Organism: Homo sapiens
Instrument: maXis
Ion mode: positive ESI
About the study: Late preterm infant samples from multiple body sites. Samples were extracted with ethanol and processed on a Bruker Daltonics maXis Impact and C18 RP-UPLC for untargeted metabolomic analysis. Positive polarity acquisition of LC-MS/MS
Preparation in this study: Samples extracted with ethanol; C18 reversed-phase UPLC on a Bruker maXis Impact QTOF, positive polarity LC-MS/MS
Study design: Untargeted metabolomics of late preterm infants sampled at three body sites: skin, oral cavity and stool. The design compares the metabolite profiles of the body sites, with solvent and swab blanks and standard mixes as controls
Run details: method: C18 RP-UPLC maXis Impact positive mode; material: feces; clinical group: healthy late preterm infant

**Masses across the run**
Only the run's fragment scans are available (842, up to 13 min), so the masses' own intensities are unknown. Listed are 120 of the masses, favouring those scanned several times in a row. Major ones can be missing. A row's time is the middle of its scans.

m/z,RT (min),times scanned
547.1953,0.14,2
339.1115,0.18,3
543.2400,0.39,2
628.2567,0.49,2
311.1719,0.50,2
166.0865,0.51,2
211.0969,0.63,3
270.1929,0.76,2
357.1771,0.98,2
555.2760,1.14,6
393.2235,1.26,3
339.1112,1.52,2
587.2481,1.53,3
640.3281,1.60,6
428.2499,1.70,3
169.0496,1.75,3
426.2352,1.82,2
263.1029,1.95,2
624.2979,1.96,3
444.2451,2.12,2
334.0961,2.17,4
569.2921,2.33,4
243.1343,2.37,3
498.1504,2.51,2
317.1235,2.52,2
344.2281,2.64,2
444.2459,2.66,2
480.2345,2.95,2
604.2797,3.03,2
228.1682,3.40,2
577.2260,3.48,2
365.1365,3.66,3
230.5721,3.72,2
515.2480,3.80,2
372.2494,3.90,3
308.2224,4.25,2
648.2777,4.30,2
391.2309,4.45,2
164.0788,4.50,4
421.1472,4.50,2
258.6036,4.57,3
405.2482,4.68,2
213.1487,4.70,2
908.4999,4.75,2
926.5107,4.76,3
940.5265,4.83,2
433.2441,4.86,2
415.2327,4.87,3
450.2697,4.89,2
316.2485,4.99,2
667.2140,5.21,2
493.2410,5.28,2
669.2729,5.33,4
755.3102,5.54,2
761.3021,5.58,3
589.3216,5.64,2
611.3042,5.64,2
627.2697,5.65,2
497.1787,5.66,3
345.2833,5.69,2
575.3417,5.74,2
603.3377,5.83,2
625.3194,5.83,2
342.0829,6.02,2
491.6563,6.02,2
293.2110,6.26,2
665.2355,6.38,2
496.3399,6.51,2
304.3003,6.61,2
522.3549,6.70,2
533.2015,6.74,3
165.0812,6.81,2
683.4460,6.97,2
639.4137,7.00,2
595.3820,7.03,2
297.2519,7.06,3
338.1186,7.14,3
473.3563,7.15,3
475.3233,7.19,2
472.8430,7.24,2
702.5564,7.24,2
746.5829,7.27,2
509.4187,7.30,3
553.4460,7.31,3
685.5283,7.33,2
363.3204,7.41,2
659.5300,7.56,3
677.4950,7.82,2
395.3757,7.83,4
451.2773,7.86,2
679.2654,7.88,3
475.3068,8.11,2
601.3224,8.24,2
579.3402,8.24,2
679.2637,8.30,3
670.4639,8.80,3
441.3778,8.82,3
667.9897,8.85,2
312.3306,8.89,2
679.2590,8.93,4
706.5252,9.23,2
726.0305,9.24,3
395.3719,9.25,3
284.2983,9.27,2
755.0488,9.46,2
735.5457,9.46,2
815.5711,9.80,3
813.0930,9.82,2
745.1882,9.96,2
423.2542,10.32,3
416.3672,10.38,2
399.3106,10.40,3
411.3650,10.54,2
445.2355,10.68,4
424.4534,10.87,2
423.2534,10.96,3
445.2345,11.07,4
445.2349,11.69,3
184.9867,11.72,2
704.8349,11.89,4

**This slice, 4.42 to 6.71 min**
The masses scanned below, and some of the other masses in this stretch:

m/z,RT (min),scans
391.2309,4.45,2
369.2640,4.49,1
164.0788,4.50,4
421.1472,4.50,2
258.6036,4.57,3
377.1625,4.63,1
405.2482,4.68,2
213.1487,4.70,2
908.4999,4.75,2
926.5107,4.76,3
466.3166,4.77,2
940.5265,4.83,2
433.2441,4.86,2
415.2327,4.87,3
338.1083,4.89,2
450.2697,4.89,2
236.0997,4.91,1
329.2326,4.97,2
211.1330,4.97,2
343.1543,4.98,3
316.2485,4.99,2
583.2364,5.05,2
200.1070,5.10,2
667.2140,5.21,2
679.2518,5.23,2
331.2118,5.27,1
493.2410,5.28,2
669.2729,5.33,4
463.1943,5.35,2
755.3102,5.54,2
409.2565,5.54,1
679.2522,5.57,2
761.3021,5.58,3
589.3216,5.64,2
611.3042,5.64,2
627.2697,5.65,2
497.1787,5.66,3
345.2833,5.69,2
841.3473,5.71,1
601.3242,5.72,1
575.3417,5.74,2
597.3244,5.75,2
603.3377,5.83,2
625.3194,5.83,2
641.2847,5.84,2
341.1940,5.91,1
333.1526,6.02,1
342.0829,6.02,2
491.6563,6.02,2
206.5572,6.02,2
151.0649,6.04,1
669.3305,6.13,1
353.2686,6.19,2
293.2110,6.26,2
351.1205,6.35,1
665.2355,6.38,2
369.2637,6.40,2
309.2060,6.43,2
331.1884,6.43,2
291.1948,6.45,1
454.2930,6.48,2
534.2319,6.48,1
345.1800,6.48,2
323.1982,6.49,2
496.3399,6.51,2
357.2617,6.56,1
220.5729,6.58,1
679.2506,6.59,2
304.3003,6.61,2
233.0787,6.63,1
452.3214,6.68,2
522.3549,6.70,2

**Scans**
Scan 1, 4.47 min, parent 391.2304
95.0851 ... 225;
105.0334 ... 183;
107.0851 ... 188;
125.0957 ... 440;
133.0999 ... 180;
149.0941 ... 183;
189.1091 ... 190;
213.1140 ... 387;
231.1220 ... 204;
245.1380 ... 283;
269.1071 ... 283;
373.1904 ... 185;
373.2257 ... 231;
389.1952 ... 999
Composition C20H33F2O5+; not identified further. This scan alone may not settle the call.

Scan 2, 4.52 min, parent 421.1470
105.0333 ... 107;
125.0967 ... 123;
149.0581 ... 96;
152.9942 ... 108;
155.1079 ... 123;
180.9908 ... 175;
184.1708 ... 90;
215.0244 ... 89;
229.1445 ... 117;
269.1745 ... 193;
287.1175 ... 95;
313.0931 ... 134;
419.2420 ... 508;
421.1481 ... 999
Best ion formula, uncertain: C19H26NaO9+. This scan alone may not settle the call.

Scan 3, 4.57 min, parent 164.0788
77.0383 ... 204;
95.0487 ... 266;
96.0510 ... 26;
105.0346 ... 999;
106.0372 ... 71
Composition C10H11O2+; not identified further. The selected precursor is its M+1 isotope peak.

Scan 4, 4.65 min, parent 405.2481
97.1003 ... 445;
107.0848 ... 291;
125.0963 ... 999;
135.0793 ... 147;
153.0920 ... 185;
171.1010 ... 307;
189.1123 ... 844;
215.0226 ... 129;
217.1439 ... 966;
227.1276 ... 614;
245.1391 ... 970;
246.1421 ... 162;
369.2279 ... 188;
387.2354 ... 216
Best ion formula, uncertain: C20H37O8+.
Peak assignments:
- 97.1003 C7H13+
- 107.0848 C8H11+
- 125.0963 C8H13O+
- 171.1010 C9H15O3+
- 189.1123 C9H17O4+
- 217.1439 C11H21O4+ (loss of C9H16O4)
- 227.1276 C12H19O4+ (loss of C8H18O4)
- 245.1391 C12H21O5+ (loss of C8H16O3)
- 369.2279 C20H33O6+ (loss of 2 H2O)

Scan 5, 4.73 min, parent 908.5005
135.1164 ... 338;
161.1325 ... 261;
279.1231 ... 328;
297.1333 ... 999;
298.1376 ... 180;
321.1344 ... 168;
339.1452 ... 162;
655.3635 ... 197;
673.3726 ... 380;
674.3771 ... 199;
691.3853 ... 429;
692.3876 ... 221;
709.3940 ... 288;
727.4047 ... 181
Ion C47H74NO16+, likely [M+H]+ of C47H73NO16; structure open.
Peak assignments:
- 135.1164 C10H15+
- 161.1325 C12H17+
- 279.1231 C15H19O5+
- 297.1333 C15H21O6+
- 321.1344 C17H21O6+
- 339.1452 C20H21NO4+•
- 692.3876 C33H58NO14+
- 727.4047 C41H59O11+ (loss of C6H15NO5)
Candidates, with the chance of each:
- Nystatin, CC1C=CC=CCCC=CC=CC=CC=CC(OC2OC(C)C(O)C(N)C2O)CC2OC(O)(CC(O)C(O)CCC(O)CC(O)CC(O)CC(=O)OC(C)C(C)C1O)CC(O)C2C(=O)O as [M+H-H2O]+ (0.14)
- CC1C=CC=CC=CC=CC=CC=CC=CC(OC2OC(C)C(O)C(N)C2O)CC2OC(O)(CC(O)CC(O)C(O)CCC(O)CC(O)CC(=O)OC(C)C(C)C1)CC(O)C2C(=O)O as [M+H]+ (0.12)
- CC1C=CC=CCCC=CC=CC=CC=CC(OC2OC(C)C(O)C(N)C2O)CC2OC(O)(CC(O)CC(O)C=CCC(O)CC(O)CC(=O)OC(C)C(C)C1O)CC(O)C2C(=O)O as [M+H]+ (0.06)
- CC1C=CC=CC=CC=CC=CC=CC=CC(OC2OC(C)C(O)C(N)C2O)CC2OC(O)(CCC2C(=O)O)CC(O)CC(O)C(O)CCC(O)CC(O)CC(=O)OC(C)C(C)C1O as [M+H]+ (0.05)
- CC1C=CC=CC=CC=CC=CC=CC=CC(OC2OC(C)C(O)C(N)C2O)CC2OC(O)(CC(O)CC(O)C(O)CCC(O)CC(O)CC(=O)OC(C)C(C)C1O)CC(O)C2C=O as [M+H]+ (0.03)
- something else (0.60)

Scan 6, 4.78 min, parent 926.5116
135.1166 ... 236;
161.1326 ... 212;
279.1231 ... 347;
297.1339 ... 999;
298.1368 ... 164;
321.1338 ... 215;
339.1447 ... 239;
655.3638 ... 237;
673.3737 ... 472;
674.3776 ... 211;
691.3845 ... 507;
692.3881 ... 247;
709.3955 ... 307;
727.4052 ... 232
C47H75NO17, [M+H]+: Nystatin or an isomer (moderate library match). C1(O)C(C)C=CC=CCCC=CC=CC=CC=CC(OC2OC(C)C(O)C(N)C2O)CC2OC(O)(CC(O)C(O)CCC(O)CC(O)CC(O)CC(=O)OC(C)C1C)CC(O)C2C(=O)O Alternative with the same formula: Amphotericin A (CC1C=CC=CCCC=CC=CC=CC=CC(OC2OC(C)C(O)C(N)C2O)CC2OC(O)(CC(O)CC(O)C(O)CCC(O)CC(O)CC(=O)OC(C)C(C)C1O)CC(O)C2C(=O)O). Belongs to Organic oxygen compounds > Organooxygen compounds.
Peak assignments:
- 135.1166 C10H15+
- 161.1326 C12H17+
- 279.1231 C15H19O5+
- 297.1339 C15H21O6+
- 321.1338 C17H21O6+
- 339.1447 C17H23O7+

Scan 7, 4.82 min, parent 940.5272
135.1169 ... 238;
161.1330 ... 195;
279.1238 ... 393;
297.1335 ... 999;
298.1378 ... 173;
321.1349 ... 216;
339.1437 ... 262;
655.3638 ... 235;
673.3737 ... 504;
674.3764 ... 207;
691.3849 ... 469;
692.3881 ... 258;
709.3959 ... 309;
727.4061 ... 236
[M+H]+ of C48H77NO17; a weak lead is COC1CC2(O)CC(O)C(O)CCC(O)CC(O)CC(O)CC(=O)OC(C)C(C)C(O)C(C)C=CC=CCCC=CC=CC=CC=CC(OC3OC(C)C(O)C(N)C3O)CC(O2)C1C(=O)O or something close to it.
Peak assignments:
- 135.1169 C10H15+
- 161.1330 C12H17+
- 297.1335 C15H21O6+
- 321.1349 C20H19NO3+•
- 339.1437 C17H23O7+

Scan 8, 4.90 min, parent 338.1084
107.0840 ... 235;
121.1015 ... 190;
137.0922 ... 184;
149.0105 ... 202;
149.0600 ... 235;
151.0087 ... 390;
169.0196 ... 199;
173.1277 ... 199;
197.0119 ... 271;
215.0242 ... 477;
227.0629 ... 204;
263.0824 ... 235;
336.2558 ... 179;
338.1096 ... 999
Best ion formula, uncertain: C18H18NaO5+. The selected precursor is its M+1 isotope peak.

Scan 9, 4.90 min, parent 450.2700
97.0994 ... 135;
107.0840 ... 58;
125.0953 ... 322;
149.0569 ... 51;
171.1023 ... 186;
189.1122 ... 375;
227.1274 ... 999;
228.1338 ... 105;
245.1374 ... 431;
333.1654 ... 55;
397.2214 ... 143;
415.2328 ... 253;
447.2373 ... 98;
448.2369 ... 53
Best ion formula, uncertain: C21H40NO9+.
Peak assignments:
- 125.0953 C8H13O+
- 171.1023 C9H15O3+
- 189.1122 C9H17O4+
- 227.1274 C12H19O4+
- 245.1374 C12H21O5+
- 397.2214 C21H33O7+ (loss of 2 H2O + NH3)
- 415.2328 C21H35O8+ (loss of H2O + NH3)

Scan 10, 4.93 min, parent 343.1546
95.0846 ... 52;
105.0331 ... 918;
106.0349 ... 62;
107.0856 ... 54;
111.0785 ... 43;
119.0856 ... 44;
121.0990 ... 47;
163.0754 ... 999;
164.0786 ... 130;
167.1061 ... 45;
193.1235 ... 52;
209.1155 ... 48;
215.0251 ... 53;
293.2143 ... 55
Tentatively Di(propylene glycol) dibenzoate, CC(COCC(C)OC(=O)c1ccccc1)OC(=O)c1ccccc1 (C20H22O5, [M+H]+).
Peak assignments:
- 95.0846 C7H11+
- 105.0331 C7H5O+
- 107.0856 C8H11+
- 119.0856 C9H11+
- 163.0754 C10H11O2+ (loss of C10H12O3)
- 167.1061 C10H15O2+ (loss of C10H8O3)
Candidates for C20H22O5 [M+H]+, with the chance of each:
- Di(propylene glycol) dibenzoate, CC(COCC(C)OC(=O)c1ccccc1)OC(=O)c1ccccc1 (0.58)
- 2-(2-benzoyloxypropoxy)propyl benzoate, CC(COC(=O)c1ccccc1)OCC(C)OC(=O)c1ccccc1 (0.11)
- 3-(3-benzoyloxypropoxy)propyl benzoate, O=C(OCCCOCCCOC(=O)c1ccccc1)c1ccccc1 (0.10)
- 2-(1-benzoyloxypropan-2-yloxy)propyl benzoate, CC(COC(=O)c1ccccc1)OC(C)COC(=O)c1ccccc1 (0.09)
- something else (0.12)

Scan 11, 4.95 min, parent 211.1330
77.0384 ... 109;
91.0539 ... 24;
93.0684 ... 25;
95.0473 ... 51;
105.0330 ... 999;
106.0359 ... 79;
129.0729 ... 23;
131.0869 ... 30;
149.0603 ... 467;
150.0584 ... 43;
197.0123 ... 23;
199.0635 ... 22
Ion C12H19O3+, likely [M+H]+ of C12H18O3; structure open.
Peak assignments:
- 77.0384 C6H5+ (loss of C6H14O3)
- 105.0330 C7H5O+
- 149.0603 C9H9O2+

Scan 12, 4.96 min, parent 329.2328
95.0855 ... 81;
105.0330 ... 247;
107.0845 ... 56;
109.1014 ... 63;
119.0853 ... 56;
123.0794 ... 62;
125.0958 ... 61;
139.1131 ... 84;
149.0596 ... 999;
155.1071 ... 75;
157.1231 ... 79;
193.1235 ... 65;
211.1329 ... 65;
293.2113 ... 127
Tentatively the lipid FA 18:2;O3 (C18H32O5, [M+H]+).
Peak assignments:
- 95.0855 C7H11+
- 105.0330 C7H5O+
- 107.0845 C8H11+
- 109.1014 C8H13+
- 119.0853 C9H11+
- 123.0794 C8H11O+
- 125.0958 C8H13O+
- 149.0596 C9H9O2+
- 155.1071 C9H15O2+ (loss of C9H18O3)
- 157.1231 C9H17O2+ (loss of C9H16O3)
- 211.1329 C12H19O3+ (loss of C6H14O2)
- 293.2113 C18H29O3+ (loss of 2 H2O)

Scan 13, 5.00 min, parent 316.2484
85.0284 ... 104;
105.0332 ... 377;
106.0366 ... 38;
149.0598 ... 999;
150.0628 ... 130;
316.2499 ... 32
Best ion formula, uncertain: C17H34NO4+.
Peak assignments:
- 85.0284 C4H5O2+
- 105.0332 C7H5O+
- 149.0598 C9H9O2+
- 316.2499 C17H34NO4+ (precursor)

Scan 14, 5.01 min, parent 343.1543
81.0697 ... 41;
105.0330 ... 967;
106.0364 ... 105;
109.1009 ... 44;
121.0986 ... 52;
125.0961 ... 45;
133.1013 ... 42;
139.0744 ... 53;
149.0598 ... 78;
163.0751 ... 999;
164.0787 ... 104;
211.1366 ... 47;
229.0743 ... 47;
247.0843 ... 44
Ion C20H23O5+, likely [M+H]+ of C20H22O5; structure open.
Peak assignments:
- 81.0697 C6H9+
- 105.0330 C7H5O+
- 109.1009 C8H13+
- 125.0961 C8H13O+
- 133.1013 C10H13+
- 139.0744 C8H11O2+
- 149.0598 C9H9O2+ (loss of C11H14O3)
- 163.0751 C10H11O2+ (loss of C10H12O3)

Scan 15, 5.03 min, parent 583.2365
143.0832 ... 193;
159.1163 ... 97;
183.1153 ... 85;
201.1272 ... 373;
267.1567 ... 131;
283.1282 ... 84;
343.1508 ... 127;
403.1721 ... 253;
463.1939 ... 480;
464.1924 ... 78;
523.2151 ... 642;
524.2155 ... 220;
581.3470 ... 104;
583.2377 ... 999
Best ion formula, uncertain: C26H40NaO13+.
Peak assignments:
- 159.1163 C12H15+
- 201.1272 C14H17O+
- 267.1567 C13H24NaO4+
- 343.1508 C18H24NaO5+
- 403.1721 C20H28NaO7+ (loss of C6H12O6)
- 523.2151 C24H36NaO11+ (loss of C2H4O2)
- 583.2377 C26H40NaO13+ (precursor)

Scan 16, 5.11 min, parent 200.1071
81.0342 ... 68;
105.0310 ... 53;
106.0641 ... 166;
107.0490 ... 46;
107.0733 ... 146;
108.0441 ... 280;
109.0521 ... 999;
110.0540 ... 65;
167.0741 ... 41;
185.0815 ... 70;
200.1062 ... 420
[M+H]+ of C13H13NO; a weak lead is 3-(4-methylanilino)phenol, Cc1ccc(Nc2cccc(O)c2)cc1 or something close to it. Likely class: Benzene and substituted derivatives.
Peak assignments:
- 81.0342 C5H5O+ (loss of C8H9N)
- 106.0641 C7H8N+ (loss of C6H6O)
- 107.0490 C7H7O+ (loss of C6H7N)
- 107.0733 C7H9N+•
- 108.0441 C6H6NO+ (loss of C7H8)
- 109.0521 C6H7NO+•
- 200.1062 C13H14NO+ (precursor)

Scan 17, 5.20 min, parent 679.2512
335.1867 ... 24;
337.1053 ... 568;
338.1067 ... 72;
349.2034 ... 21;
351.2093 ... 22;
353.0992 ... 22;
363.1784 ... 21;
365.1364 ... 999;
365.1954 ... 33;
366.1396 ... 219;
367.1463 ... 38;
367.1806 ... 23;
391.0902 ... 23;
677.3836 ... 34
Tentative formulas, best first: C36H43N2O7S2+, score 0.12.

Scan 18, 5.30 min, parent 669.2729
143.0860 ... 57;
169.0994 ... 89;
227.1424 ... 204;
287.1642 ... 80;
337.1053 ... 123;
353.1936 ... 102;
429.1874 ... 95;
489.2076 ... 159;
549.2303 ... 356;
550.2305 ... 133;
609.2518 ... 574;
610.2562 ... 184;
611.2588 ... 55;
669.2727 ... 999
Best ion formula, uncertain: C30H46NaO15+.
Peak assignments:
- 143.0860 C11H11+
- 227.1424 C16H19O+
- 287.1642 C18H23O3+
- 353.1936 C17H30NaO6+
- 429.1874 C22H30NaO7+
- 489.2076 C24H34NaO9+ (loss of C6H12O6)
- 609.2518 C28H42NaO13+ (loss of C2H4O2)
- 669.2727 C30H46NaO15+ (precursor)

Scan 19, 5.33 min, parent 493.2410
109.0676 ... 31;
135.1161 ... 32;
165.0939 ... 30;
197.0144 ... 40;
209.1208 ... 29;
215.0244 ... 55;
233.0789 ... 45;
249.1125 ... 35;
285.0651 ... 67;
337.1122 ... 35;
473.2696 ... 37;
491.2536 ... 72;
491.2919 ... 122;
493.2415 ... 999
Best ion formula, uncertain: C24H38NaO9+. This scan alone may not settle the call.

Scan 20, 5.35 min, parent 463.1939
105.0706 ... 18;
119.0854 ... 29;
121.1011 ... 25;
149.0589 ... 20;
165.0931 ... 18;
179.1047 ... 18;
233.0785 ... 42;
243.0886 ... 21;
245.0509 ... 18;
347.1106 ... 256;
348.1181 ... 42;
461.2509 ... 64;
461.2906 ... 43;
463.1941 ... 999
Best ion formula, uncertain: C22H32NaO9+.
Peak assignments:
- 105.0706 C8H9+
- 119.0854 C9H11+
- 121.1011 C9H13+
- 149.0589 C9H9O2+
- 179.1047 C9H16NaO2+
- 233.0785 C11H14NaO4+
- 347.1106 C16H20NaO7+ (loss of C6H12O2)
- 348.1181 C16H21NaO7+•
- 463.1941 C22H32NaO9+ (precursor)

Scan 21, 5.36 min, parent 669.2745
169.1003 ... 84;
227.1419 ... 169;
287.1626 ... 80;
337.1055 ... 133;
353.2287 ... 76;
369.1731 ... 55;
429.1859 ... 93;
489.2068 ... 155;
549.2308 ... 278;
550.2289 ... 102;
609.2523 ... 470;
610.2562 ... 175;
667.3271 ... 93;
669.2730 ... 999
Best ion formula, uncertain: C30H46NaO15+.
Peak assignments:
- 169.1003 C13H13+
- 227.1419 C16H19O+
- 287.1626 C16H24NaO3+
- 353.2287 C18H34NaO5+
- 609.2523 C28H42NaO13+ (loss of C2H4O2)
- 669.2730 C30H46NaO15+ (precursor)

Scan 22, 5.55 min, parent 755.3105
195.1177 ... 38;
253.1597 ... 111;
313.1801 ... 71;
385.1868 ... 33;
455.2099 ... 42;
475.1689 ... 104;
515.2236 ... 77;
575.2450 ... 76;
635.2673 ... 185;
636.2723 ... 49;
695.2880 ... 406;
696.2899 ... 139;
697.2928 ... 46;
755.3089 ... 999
Losses from the precursor: C2H4O2 to 695.2880, C6H12O6 to 575.2450.

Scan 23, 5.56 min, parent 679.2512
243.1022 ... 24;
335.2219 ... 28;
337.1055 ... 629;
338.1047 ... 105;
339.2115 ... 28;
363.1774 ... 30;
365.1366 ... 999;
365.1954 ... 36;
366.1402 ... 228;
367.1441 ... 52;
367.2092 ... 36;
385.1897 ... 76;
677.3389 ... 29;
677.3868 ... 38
Tentative formulas, best first: C35H39N2O12+, score 0.08.

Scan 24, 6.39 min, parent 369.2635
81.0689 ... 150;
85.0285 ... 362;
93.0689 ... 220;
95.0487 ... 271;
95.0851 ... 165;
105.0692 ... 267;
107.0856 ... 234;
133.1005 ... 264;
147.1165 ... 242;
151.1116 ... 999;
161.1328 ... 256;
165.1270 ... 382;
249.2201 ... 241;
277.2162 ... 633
Probably MG 18:3;O, C21H36O5, as [M+H]+.
Peak assignments:
- 81.0689 C6H9+
- 85.0285 C4H5O2+
- 93.0689 C7H9+
- 95.0487 C6H7O+
- 95.0851 C7H11+
- 105.0692 C8H9+
- 107.0856 C8H11+
- 133.1005 C10H13+
- 147.1165 C11H15+
- 151.1116 C10H15O+
- 161.1328 C12H17+
- 165.1270 C11H17O+
- 249.2201 C17H29O+ (loss of C4H8O4)
- 277.2162 C18H29O2+ (loss of C3H8O3)

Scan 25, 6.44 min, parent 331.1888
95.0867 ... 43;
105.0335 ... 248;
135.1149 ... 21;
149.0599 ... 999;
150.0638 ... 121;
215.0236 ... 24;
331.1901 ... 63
Tentatively 2-(2-heptoxyethoxy)ethyl benzoate, CCCCCCCOCCOCCOC(=O)c1ccccc1 (C18H28O4, [M+Na]+).
Peak assignments:
- 105.0335 C7H5O+
- 149.0599 C9H9O2+ (loss of C9H19NaO2)
- 331.1901 C18H28NaO4+ (precursor)
Candidates for C18H28O4 [M+Na]+, with the chance of each:
- 2-(2-heptoxyethoxy)ethyl benzoate, CCCCCCCOCCOCCOC(=O)c1ccccc1 (0.58)
- something else (0.42)

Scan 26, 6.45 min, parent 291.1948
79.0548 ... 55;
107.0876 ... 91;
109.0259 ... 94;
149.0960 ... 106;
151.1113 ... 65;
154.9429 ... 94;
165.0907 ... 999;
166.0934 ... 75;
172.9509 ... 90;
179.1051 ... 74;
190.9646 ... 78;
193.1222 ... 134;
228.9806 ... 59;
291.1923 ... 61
Composition C18H27O3+; not identified further. This scan alone may not settle the call.
Peak assignments:
- 79.0548 C6H7+
- 149.0960 C10H13O+ (loss of C8H14O2)
- 151.1113 C10H15O+ (loss of C8H12O2)
- 165.0907 C10H13O2+ (loss of C8H14O)
- 193.1222 C12H17O2+ (loss of C6H10O)
- 291.1923 C18H27O3+ (precursor)

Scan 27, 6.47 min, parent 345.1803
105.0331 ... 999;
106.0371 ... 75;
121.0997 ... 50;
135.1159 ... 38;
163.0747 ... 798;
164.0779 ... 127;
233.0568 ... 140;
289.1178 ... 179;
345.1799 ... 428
Ion C15H31NaO5P+, likely [M+Na]+ of C15H31O5P; structure open. This scan alone may not settle the call.
Peak assignments:
- 105.0331 C7H5O+
- 163.0747 C10H11O2+
- 289.1178 C11H23NaO5P+ (loss of C4H8)
- 345.1799 C15H31NaO5P+ (precursor)
Candidates for C15H31O5P [M+Na]+, with the chance of each:
- butyl 3-dibutoxyphosphorylpropanoate, CCCCOC(=O)CCP(=O)(OCCCC)OCCCC (0.33)
- butyl 2-dibutoxyphosphorylpropanoate, CCCCOC(=O)C(C)P(=O)(OCCCC)OCCCC (0.05)
- something else (0.62)

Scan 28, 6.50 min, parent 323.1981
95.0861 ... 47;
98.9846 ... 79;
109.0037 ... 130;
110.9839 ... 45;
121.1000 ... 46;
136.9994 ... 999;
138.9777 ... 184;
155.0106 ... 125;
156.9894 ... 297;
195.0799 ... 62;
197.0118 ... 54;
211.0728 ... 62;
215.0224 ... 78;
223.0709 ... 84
Elutes with scan 27, and the two masses fit one molecule, C15H31O5P, as [M+Na]+ there and [M+H]+ here. Tentatively butyl 3-dibutoxyphosphorylpropanoate, CCCCOC(=O)CCP(=O)(OCCCC)OCCCC (C15H31O5P, [M+H]+). This scan alone may not settle the call.
Peak assignments:
- 95.0861 C7H11+
- 98.9846 H4O4P+
- 110.9839 CH4O4P+
- 136.9994 C3H6O4P+ (loss of C12H26O)
- 155.0106 C3H8O5P+ (loss of C12H24)
- 211.0728 C7H16O5P+ (loss of C8H16)
Candidates for C15H31O5P [M+H]+, with the chance of each:
- butyl 3-dibutoxyphosphorylpropanoate, CCCCOC(=O)CCP(=O)(OCCCC)OCCCC (0.68)
- something else (0.32)

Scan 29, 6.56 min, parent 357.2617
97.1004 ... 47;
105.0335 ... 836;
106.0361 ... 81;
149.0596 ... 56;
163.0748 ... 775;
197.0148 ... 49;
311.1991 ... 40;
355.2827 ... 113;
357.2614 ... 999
Low-mass fragments fit 97.1004 C7H13+.

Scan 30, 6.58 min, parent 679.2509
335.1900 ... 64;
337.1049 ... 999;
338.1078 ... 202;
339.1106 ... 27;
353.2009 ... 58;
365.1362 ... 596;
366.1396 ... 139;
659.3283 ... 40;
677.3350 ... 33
Tentative formulas, best first: C36H43N2O7S2+, score 0.14; C27H43N4O14S+, score 0.10.

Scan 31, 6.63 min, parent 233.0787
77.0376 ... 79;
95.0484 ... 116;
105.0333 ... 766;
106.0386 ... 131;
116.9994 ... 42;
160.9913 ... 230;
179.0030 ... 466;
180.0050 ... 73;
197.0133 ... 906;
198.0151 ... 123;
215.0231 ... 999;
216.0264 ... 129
Composition C11H14NaO4+; not identified further. This ion alone may not settle the call. Much of the strong signal is not assigned to this ion.

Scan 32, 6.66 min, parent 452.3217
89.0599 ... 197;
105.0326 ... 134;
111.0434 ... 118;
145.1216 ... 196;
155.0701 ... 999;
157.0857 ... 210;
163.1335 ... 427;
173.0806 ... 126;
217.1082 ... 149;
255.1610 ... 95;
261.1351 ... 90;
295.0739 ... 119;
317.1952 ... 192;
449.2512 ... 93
Tentatively Bis[2-(2-butoxyethoxy)ethyl] hexandioate, CCCCOCCOCCOC(=O)CCCCC(=O)OCCOCCOCCCC (C22H42O8, [M+NH4]+).
Peak assignments:
- 89.0599 C4H9O2+
- 105.0326 C7H5O+
- 111.0434 C6H7O2+
- 145.1216 C8H17O2+
- 155.0701 C8H11O3+
- 157.0857 C8H13O3+
- 163.1335 C8H19O3+
- 173.0806 C8H13O4+
Candidates for C22H42O8 [M+NH4]+, with the chance of each:
- Bis[2-(2-butoxyethoxy)ethyl] hexandioate, CCCCOCCOCCOC(=O)CCCCC(=O)OCCOCCOCCCC (0.66)
- bis[2-[2-(2-methylpropoxy)ethoxy]ethyl] hexanedioate, CC(C)COCCOCCOC(=O)CCCCC(=O)OCCOCCOCC(C)C (0.05)
- something else (0.29)

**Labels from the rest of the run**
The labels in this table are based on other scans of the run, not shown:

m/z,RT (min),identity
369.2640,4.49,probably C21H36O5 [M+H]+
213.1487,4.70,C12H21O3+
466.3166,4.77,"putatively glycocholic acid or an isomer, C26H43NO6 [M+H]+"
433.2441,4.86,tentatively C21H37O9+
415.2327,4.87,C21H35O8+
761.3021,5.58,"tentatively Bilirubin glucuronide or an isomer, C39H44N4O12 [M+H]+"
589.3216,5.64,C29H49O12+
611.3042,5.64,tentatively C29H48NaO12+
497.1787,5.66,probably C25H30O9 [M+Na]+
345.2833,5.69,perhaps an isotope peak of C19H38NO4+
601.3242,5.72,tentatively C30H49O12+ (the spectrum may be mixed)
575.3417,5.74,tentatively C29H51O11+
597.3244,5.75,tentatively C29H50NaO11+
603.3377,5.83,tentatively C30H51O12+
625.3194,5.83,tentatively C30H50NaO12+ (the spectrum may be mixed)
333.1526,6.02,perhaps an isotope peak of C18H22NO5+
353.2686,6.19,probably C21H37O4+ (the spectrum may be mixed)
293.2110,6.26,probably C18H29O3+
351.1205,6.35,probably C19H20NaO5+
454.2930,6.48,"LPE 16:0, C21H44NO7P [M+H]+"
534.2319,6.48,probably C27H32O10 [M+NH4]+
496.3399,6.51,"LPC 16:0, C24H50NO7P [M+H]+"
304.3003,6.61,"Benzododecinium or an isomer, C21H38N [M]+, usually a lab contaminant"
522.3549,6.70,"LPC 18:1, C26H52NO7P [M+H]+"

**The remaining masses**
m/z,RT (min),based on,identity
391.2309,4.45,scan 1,probably C20H33F2O5+
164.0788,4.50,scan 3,perhaps an isotope peak of C10H11O2+
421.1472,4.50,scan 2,tentatively C19H26NaO9+
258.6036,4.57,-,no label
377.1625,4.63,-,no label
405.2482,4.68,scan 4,tentatively C20H37O8+
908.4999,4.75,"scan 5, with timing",probably [M+H-H2O]+ of the molecule that gives 926.5107 (tentatively Nystatin or an isomer)
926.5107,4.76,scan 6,"tentatively Nystatin or an isomer, C47H75NO17 [M+H]+"
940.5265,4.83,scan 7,"tentatively COC1CC2(O)CC(O)C(O)CCC(O)CC(O)CC(O)CC(=O)OC(C)C(C)C(O)C(C)C=CC=CCCC=CC=CC=CC=CC(OC3OC(C)C(O)C(N)C3O)CC(O2)C1C(=O)O or an isomer, C48H77NO17 [M+H]+"
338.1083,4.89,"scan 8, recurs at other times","perhaps an isotope peak of C18H18NaO5+ (perhaps background, or a peak's tail)"
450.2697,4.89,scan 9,tentatively C21H40NO9+
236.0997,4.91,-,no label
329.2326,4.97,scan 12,"tentatively FA 18:2;O3, C18H32O5 [M+H]+"
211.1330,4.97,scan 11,probably C12H18O3 [M+H]+
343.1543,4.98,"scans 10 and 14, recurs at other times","tentatively Di(propylene glycol) dibenzoate, C20H22O5 [M+H]+, usually a lab contaminant (perhaps background, or a peak's tail)"
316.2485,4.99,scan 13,tentatively C17H34NO4+
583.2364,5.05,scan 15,tentatively C26H40NaO13+
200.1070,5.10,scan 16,"tentatively 3-(4-methylanilino)phenol or an isomer, C13H13NO [M+H]+"
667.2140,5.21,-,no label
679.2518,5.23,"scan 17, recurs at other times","no label (perhaps background, or a peak's tail)"
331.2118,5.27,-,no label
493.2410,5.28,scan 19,tentatively C24H38NaO9+
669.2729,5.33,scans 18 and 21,tentatively C30H46NaO15+
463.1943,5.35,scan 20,tentatively C22H32NaO9+
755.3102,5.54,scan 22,no label
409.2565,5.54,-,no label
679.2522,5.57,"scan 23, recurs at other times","no label (perhaps background, or a peak's tail)"
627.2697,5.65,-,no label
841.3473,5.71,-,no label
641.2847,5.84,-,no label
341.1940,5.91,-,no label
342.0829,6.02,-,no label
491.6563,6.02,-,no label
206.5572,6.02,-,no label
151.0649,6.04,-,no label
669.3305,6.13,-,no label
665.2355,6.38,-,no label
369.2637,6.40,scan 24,"likely MG 18:3;O, C21H36O5 [M+H]+"
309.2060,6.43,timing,"probably [M+H]+ of the molecule that gives 331.1884 (tentatively 2-(2-heptoxyethoxy)ethyl benzoate), usually a lab contaminant"
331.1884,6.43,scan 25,"tentatively 2-(2-heptoxyethoxy)ethyl benzoate, C18H28O4 [M+Na]+, usually a lab contaminant"
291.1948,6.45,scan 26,probably C18H27O3+
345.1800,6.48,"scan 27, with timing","probably [M+Na]+ of the molecule that gives 323.1982 (tentatively butyl 3-dibutoxyphosphorylpropanoate), usually a lab contaminant"
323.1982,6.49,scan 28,"tentatively butyl 3-dibutoxyphosphorylpropanoate, C15H31O5P [M+H]+, usually a lab contaminant"
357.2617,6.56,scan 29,no label
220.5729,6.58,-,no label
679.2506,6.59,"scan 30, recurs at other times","no label (perhaps background, or a peak's tail)"
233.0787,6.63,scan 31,probably C11H14NaO4+ (the spectrum may be mixed)
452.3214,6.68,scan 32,"tentatively Bis[2-(2-butoxyethoxy)ethyl] hexandioate, C22H42O8 [M+NH4]+, usually a lab contaminant"

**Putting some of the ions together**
- At 4.76 min, 2 masses probably come from one molecule, tentatively Nystatin or an isomer (C47H75NO17): 926.5107 [M+H]+ and 908.4999 [M+H-H2O]+.
- At 6.43 min, 2 masses probably come from one molecule, tentatively 2-(2-heptoxyethoxy)ethyl benzoate (C18H28O4), usually a lab contaminant: 331.1884 [M+Na]+ and 309.2060 [M+H]+.
- At 6.49 min, 2 masses probably come from one molecule, tentatively butyl 3-dibutoxyphosphorylpropanoate (C15H31O5P), usually a lab contaminant: 323.1982 [M+H]+ and 345.1800 [M+Na]+.